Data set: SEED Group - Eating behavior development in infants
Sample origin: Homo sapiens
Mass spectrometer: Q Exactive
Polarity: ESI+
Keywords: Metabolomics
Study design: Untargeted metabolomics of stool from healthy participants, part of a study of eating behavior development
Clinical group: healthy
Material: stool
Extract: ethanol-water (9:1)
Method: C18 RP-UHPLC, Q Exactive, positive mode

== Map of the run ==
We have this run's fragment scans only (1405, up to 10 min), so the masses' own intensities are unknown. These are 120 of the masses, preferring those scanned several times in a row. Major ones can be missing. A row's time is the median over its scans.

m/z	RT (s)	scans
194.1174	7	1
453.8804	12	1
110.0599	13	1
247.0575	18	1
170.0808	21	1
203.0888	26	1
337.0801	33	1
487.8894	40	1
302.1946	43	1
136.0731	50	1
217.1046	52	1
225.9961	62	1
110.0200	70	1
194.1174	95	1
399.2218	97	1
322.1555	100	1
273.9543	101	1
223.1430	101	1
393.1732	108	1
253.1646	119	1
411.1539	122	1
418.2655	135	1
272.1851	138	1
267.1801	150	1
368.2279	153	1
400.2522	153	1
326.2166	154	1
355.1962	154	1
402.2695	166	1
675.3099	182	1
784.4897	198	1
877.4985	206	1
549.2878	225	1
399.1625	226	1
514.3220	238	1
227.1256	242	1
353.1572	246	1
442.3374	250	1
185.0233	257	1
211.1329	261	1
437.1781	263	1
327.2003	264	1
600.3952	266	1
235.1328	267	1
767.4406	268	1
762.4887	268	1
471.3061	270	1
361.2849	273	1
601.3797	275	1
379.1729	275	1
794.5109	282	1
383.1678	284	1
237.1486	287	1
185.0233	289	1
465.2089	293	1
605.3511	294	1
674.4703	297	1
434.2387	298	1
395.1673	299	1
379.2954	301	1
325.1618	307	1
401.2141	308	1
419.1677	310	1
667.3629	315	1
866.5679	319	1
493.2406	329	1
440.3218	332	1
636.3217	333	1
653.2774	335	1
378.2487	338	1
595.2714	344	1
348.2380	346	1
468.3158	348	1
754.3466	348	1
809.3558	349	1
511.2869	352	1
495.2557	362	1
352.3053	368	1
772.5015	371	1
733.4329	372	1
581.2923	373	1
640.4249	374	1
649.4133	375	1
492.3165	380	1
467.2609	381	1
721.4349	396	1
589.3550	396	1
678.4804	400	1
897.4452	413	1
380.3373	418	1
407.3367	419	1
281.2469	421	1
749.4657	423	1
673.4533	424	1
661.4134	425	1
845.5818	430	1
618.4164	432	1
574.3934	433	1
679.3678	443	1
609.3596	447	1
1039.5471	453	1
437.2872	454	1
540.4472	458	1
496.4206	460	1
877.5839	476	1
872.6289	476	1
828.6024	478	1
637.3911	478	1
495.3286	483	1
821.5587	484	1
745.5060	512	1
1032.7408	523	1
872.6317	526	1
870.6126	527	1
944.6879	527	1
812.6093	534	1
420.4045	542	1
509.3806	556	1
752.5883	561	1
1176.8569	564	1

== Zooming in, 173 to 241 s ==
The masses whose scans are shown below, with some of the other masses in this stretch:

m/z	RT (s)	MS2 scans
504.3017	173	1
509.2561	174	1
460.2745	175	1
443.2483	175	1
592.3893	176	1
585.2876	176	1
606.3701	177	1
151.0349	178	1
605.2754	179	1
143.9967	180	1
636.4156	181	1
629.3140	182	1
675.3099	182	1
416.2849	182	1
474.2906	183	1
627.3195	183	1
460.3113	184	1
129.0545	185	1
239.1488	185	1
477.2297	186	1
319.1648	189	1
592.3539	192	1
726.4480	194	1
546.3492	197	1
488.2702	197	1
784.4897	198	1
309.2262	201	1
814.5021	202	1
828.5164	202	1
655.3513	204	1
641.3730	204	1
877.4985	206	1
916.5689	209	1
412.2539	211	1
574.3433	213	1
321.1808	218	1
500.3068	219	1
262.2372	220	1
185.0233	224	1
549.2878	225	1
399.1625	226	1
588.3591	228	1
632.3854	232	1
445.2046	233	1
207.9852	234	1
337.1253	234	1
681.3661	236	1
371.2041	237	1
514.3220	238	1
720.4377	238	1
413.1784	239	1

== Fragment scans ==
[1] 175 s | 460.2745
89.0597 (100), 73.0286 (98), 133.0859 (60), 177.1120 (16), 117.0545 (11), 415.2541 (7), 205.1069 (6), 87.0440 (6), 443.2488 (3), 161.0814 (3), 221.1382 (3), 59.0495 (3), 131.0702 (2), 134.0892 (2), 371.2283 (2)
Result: Ion C19H42NO11+, likely [M+NH4]+ of C19H38O11; structure open. Estimated probability 0.96. Likely class: Carboxylic acids and derivatives.
Chance of each structure for C19H38O11 [M+NH4]+:
O=COCCOCCOCCOCCOCCOCCOCCOCCOCCO (in silico): 0.21
not listed: 0.79

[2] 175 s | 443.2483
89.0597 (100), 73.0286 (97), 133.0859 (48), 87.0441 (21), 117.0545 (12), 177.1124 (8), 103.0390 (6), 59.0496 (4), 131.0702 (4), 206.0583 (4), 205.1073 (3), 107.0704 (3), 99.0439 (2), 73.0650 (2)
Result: Comes out with scan 1, and together they fit one molecule, C19H38O11, as [M+NH4]+ there and [M+H]+ here. The ion is then C19H39O11+.
Chance of each structure for C19H38O11 [M+H]+:
O=COCCOCCOCCOCCOCCOCCOCCOCCOCCO (in silico): 0.17
O=C(O)CCOCCOCCOCCOCCOCCOCCOCCOCCO: 0.05
not listed: 0.78

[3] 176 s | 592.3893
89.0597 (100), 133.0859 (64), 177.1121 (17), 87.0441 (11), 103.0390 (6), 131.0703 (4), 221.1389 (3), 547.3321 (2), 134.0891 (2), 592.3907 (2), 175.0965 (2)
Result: Ion C26H58NO13+, likely [M+NH4]+ of C26H54O13; structure open. Estimated probability 0.77.
Chance of each structure for C26H54O13 [M+NH4]+:
CCOCCOCCOCCOCCOCCOCCOCCOCCOCCOCCOCCOCCO: 0.43
OCCOCCOCCOCCOCCOCCCCOCCOCCOCCOCCOCCOCCO: 0.05
not listed: 0.52

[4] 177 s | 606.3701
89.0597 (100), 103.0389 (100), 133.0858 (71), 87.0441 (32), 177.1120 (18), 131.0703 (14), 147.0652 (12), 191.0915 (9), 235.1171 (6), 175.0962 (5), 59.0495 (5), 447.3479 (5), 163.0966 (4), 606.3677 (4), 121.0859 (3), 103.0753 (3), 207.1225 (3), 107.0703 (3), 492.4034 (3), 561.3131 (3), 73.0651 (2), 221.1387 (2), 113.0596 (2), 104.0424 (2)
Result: Ion C26H56NO14+, likely [M+NH4]+ of C26H52O14; structure open. Estimated probability 0.99.
Chance of each structure for C26H52O14 [M+NH4]+:
CCOC(=O)COCCOCCOCCOCCOCCOCCOCCOCCOCCOCCOCCO (in silico): 0.11
COC(=O)CCOCCOCCOCCOCCOCCOCCOCCOCCOCCOCCOCCO: 0.06
not listed: 0.83

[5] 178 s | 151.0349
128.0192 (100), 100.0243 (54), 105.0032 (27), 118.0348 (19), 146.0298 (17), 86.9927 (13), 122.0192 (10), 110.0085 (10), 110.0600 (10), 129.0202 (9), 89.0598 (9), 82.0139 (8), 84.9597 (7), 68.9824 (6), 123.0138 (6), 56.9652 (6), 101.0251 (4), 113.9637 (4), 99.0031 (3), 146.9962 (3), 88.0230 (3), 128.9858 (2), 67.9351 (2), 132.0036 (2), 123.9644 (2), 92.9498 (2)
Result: Likely magnesium adduct ion: MgC5H7N2O2+. This scan alone may not settle the call. Estimated probability 0.77.

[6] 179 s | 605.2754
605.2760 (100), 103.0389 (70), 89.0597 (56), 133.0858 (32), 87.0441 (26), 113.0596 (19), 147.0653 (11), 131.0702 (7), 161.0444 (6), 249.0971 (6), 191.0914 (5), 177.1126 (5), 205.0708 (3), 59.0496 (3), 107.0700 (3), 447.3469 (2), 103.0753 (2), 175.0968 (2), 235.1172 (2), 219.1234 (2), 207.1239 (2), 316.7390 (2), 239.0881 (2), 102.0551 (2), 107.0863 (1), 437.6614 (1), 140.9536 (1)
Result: By mass alone: 103.0389 C4H7O3+, 89.0597 C4H9O2+, 87.0441 C4H7O2+. Possible markers: 89.0597 (polyethylene glycol unit). Tentative formulas, best first: C23H45N2O16+ 0.27; C35H41O9+ 0.24. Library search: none.

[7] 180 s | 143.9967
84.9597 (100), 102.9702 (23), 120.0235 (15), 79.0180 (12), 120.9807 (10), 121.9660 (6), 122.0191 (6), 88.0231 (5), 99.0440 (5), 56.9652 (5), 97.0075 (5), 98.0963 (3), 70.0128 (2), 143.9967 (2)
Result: Likely inorganic or metal-containing ion. Estimated probability 0.80.

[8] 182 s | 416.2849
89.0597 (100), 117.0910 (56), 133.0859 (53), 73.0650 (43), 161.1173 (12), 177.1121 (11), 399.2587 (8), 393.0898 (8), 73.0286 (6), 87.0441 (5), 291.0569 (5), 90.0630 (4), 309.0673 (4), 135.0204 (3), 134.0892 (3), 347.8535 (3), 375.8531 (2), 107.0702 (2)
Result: [M+NH4]+ of C18H38O9, probably 3,6,9,12,15,18,21,24-octaoxahexacosan-1-ol, CCOCCOCCOCCOCCOCCOCCOCCOCCO. Estimated probability 0.74.
Chance of each structure for C18H38O9 [M+NH4]+:
3,6,9,12,15,18,21,24-octaoxahexacosan-1-ol, CCOCCOCCOCCOCCOCCOCCOCCOCCO: 0.74
not listed: 0.26

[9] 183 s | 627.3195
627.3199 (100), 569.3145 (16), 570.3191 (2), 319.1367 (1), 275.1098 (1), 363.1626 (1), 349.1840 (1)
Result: Ion formula probably C26H52NaO15+. This scan alone may not settle the call. Estimated probability 0.69.

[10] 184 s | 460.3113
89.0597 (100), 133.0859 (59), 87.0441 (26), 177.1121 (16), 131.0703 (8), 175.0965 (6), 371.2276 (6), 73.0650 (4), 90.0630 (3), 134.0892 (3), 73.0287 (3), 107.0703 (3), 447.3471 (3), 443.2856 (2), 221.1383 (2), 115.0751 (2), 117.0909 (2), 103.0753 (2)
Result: Ion C20H46NO10+, likely [M+NH4]+ of C20H42O10; structure open. Estimated probability 0.87.
Chance of each structure for C20H42O10 [M+NH4]+:
PEG-10EO, CCOCCOCCOCCOCCOCCOCCOCCOCCOCCO: 0.49
not listed: 0.51

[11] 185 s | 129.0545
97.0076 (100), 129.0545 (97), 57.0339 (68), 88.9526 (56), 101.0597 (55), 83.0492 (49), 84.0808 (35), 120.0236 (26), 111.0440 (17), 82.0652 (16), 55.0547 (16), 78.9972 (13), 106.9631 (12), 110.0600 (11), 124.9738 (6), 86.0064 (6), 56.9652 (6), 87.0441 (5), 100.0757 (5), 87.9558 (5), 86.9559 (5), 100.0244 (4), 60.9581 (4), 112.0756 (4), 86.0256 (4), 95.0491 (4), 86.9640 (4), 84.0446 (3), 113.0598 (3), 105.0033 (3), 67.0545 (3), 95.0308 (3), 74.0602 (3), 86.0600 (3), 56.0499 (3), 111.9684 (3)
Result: Neutral losses: H2O to 111.0440, CO to 101.0597, CH2O2 to 83.0492, C2H2O3 to 55.0547. By mass alone: 111.0440 C6H7O2+, 101.0597 C5H9O2+, 83.0492 C5H7O+, 57.0339 C3H5O+, 55.0547 C4H7+. Formula: undetermined. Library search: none.

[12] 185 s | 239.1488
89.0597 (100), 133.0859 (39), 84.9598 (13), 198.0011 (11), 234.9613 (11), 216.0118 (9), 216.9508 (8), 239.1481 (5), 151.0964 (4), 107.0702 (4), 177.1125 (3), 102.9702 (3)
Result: [M+H]+ of C10H22O6, probably pentaethylene glycol, OCCOCCOCCOCCOCCO. Estimated probability 0.87. Likely class: Organooxygen compounds.
Chance of each structure for C10H22O6 [M+H]+:
pentaethylene glycol, OCCOCCOCCOCCOCCO: 0.87
not listed: 0.13

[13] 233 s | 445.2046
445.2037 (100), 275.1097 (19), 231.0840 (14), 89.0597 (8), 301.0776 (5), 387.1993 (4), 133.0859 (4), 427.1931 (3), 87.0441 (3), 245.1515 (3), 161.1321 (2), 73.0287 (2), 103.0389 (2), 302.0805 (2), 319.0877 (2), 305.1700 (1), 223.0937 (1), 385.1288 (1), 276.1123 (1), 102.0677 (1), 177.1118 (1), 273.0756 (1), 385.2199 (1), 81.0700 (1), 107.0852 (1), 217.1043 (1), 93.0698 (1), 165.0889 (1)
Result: Neutral losses: H2O to 427.1931. Ion C19H34NaO10+, likely [M+Na]+ of C19H34O10; structure open. Estimated probability 0.80.

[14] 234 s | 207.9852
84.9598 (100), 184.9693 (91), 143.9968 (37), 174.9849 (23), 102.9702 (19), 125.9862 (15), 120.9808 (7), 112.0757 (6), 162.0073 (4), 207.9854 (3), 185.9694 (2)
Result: Likely inorganic or metal-containing ion. Estimated probability 0.80.

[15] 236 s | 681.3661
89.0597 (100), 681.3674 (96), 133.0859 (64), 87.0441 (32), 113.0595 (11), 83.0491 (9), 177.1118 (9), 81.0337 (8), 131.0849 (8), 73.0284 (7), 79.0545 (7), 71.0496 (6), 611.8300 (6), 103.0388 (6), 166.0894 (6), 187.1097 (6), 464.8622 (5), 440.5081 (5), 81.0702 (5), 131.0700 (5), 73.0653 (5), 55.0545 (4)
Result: Ion C30H58NaO15+, likely [M+Na]+ of C30H58O15; structure open. Another ion of the same compound would help confirm this. Estimated probability 0.86.

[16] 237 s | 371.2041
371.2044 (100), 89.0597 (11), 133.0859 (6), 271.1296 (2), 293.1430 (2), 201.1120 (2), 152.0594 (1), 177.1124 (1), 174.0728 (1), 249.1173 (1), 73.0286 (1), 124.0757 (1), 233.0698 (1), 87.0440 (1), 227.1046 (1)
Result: By mass alone: 124.0757 C7H10NO+, 89.0597 C4H9O2+, 87.0440 C4H7O2+, 73.0286 C3H5O2+. Possible markers: 89.0597 (polyethylene glycol unit). Tentative formulas, best first: C17H32NaO7+ 0.39. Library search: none.

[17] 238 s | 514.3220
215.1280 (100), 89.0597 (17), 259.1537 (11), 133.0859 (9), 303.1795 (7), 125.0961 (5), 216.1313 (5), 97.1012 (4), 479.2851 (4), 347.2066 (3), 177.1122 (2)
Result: Ion C23H48NO11+, likely [M+NH4]+ of C23H44O11; structure open. Estimated probability 0.87.
Chance of each structure for C23H44O11 [M+NH4]+:
O=C(O)CCCCCCCC(=O)OCCOCCOCCOCCOCCOCCOCCO (in silico): 0.15
O=C(CCCCCCCC(=O)OCCOCCOCCOCCO)OCCOCCOCCO (in silico): 0.07
not listed: 0.78

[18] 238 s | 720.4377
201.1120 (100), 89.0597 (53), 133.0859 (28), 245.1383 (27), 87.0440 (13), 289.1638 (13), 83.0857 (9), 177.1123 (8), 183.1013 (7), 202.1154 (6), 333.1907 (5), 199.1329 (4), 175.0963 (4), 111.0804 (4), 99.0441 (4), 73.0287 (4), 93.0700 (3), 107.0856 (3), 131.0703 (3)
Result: Ion C32H66NO16+, likely [M+NH4]+ of C32H62O16; structure open. Estimated probability 0.90.
Chance of each structure for C32H62O16 [M+NH4]+:
O=C(CCCCCCC(=O)OCCOCCOCCOCCOCCOCCO)OCCOCCOCCOCCOCCOCCO (in silico): 0.08
O=C(O)CCCCCCC(=O)OCCOCCOCCOCCOCCOCCOCCOCCOCCOCCOCCOCCO (in silico): 0.08
not listed: 0.84

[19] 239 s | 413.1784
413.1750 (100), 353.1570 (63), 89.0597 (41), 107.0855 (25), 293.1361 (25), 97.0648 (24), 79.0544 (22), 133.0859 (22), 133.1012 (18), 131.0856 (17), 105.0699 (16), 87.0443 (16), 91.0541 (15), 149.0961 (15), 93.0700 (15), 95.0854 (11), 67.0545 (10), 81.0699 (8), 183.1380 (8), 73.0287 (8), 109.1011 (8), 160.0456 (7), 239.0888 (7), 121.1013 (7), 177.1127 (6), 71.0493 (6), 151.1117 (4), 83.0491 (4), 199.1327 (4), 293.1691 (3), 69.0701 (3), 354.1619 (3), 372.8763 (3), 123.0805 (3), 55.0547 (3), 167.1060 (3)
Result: Neutral losses: C2H4O2 to 353.1570. By mass alone: 131.0856 C10H11+, 107.0855 C8H11+, 97.0648 C6H9O+, 89.0597 C4H9O2+, 79.0544 C6H7+. Possible markers: 89.0597 (polyethylene glycol unit). Tentative formulas, best first: C18H30NaO9+ 0.26. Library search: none.

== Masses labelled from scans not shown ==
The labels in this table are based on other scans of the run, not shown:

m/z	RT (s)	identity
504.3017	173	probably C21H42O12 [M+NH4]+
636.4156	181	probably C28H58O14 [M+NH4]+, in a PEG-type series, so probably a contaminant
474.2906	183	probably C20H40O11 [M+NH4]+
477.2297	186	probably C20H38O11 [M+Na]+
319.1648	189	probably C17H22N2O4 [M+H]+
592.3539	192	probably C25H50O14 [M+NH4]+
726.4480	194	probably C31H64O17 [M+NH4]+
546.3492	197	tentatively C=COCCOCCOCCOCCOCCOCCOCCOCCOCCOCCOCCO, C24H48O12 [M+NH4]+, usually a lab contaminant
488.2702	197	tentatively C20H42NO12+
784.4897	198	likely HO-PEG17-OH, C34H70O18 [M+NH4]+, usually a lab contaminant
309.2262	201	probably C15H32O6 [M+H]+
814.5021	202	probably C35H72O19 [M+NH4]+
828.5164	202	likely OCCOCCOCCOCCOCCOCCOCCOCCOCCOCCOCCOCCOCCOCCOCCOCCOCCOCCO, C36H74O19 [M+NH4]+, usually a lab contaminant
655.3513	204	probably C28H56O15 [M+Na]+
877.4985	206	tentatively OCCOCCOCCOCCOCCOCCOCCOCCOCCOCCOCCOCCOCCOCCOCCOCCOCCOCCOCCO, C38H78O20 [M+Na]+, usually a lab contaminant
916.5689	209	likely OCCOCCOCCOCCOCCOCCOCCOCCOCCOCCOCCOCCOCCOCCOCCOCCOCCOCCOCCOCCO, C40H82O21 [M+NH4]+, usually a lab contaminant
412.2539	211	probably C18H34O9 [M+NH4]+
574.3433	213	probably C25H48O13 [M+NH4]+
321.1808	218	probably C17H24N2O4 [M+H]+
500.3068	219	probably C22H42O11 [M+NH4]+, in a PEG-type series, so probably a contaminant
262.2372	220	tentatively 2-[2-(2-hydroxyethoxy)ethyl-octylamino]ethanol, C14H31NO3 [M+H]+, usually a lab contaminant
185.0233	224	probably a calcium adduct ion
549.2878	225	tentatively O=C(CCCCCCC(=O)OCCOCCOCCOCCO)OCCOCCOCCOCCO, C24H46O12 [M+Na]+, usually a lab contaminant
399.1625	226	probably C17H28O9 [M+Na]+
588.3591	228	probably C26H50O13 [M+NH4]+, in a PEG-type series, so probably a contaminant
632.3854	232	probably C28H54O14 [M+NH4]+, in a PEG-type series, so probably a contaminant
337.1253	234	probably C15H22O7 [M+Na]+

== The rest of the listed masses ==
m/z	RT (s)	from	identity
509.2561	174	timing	probably [M+Na]+ of the molecule that gives 504.3017 (C21H42O12)
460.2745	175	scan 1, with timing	probably [M+NH4]+ of the molecule that gives 443.2483 (C19H38O11)
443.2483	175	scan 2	probably C19H38O11 [M+H]+
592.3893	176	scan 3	probably C26H54O13 [M+NH4]+, in a PEG-type series, so probably a contaminant
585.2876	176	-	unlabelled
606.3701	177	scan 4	probably C26H52O14 [M+NH4]+, in a PEG-type series, so probably a contaminant
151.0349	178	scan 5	probably a magnesium adduct ion
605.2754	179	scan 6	unlabelled
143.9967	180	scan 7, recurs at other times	probably an inorganic or metal-containing ion (perhaps background, or a peak's tail)
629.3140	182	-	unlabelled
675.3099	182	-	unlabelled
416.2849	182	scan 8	likely 3,6,9,12,15,18,21,24-octaoxahexacosan-1-ol, C18H38O9 [M+NH4]+, usually a lab contaminant
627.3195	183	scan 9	tentatively C26H52NaO15+
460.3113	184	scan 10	probably C20H42O10 [M+NH4]+
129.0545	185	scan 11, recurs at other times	unlabelled (perhaps background, or a peak's tail)
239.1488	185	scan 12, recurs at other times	likely pentaethylene glycol, C10H22O6 [M+H]+, usually a lab contaminant (perhaps background, or a peak's tail)
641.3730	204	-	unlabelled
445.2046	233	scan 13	probably C19H34O10 [M+Na]+
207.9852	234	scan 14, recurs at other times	probably an inorganic or metal-containing ion (perhaps background, or a peak's tail)
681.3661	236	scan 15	probably C30H58O15 [M+Na]+
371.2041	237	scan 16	unlabelled
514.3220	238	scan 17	probably C23H44O11 [M+NH4]+, in a PEG-type series, so probably a contaminant
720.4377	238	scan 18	probably C32H62O16 [M+NH4]+, in a PEG-type series, so probably a contaminant
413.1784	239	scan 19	unlabelled

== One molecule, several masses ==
- At 173 s, 2 masses probably come from one molecule, C21H42O12: 504.3017 [M+NH4]+ and 509.2561 [M+Na]+.
- At 175 s, 2 masses probably come from one molecule, C19H38O11: 443.2483 [M+H]+ and 460.2745 [M+NH4]+.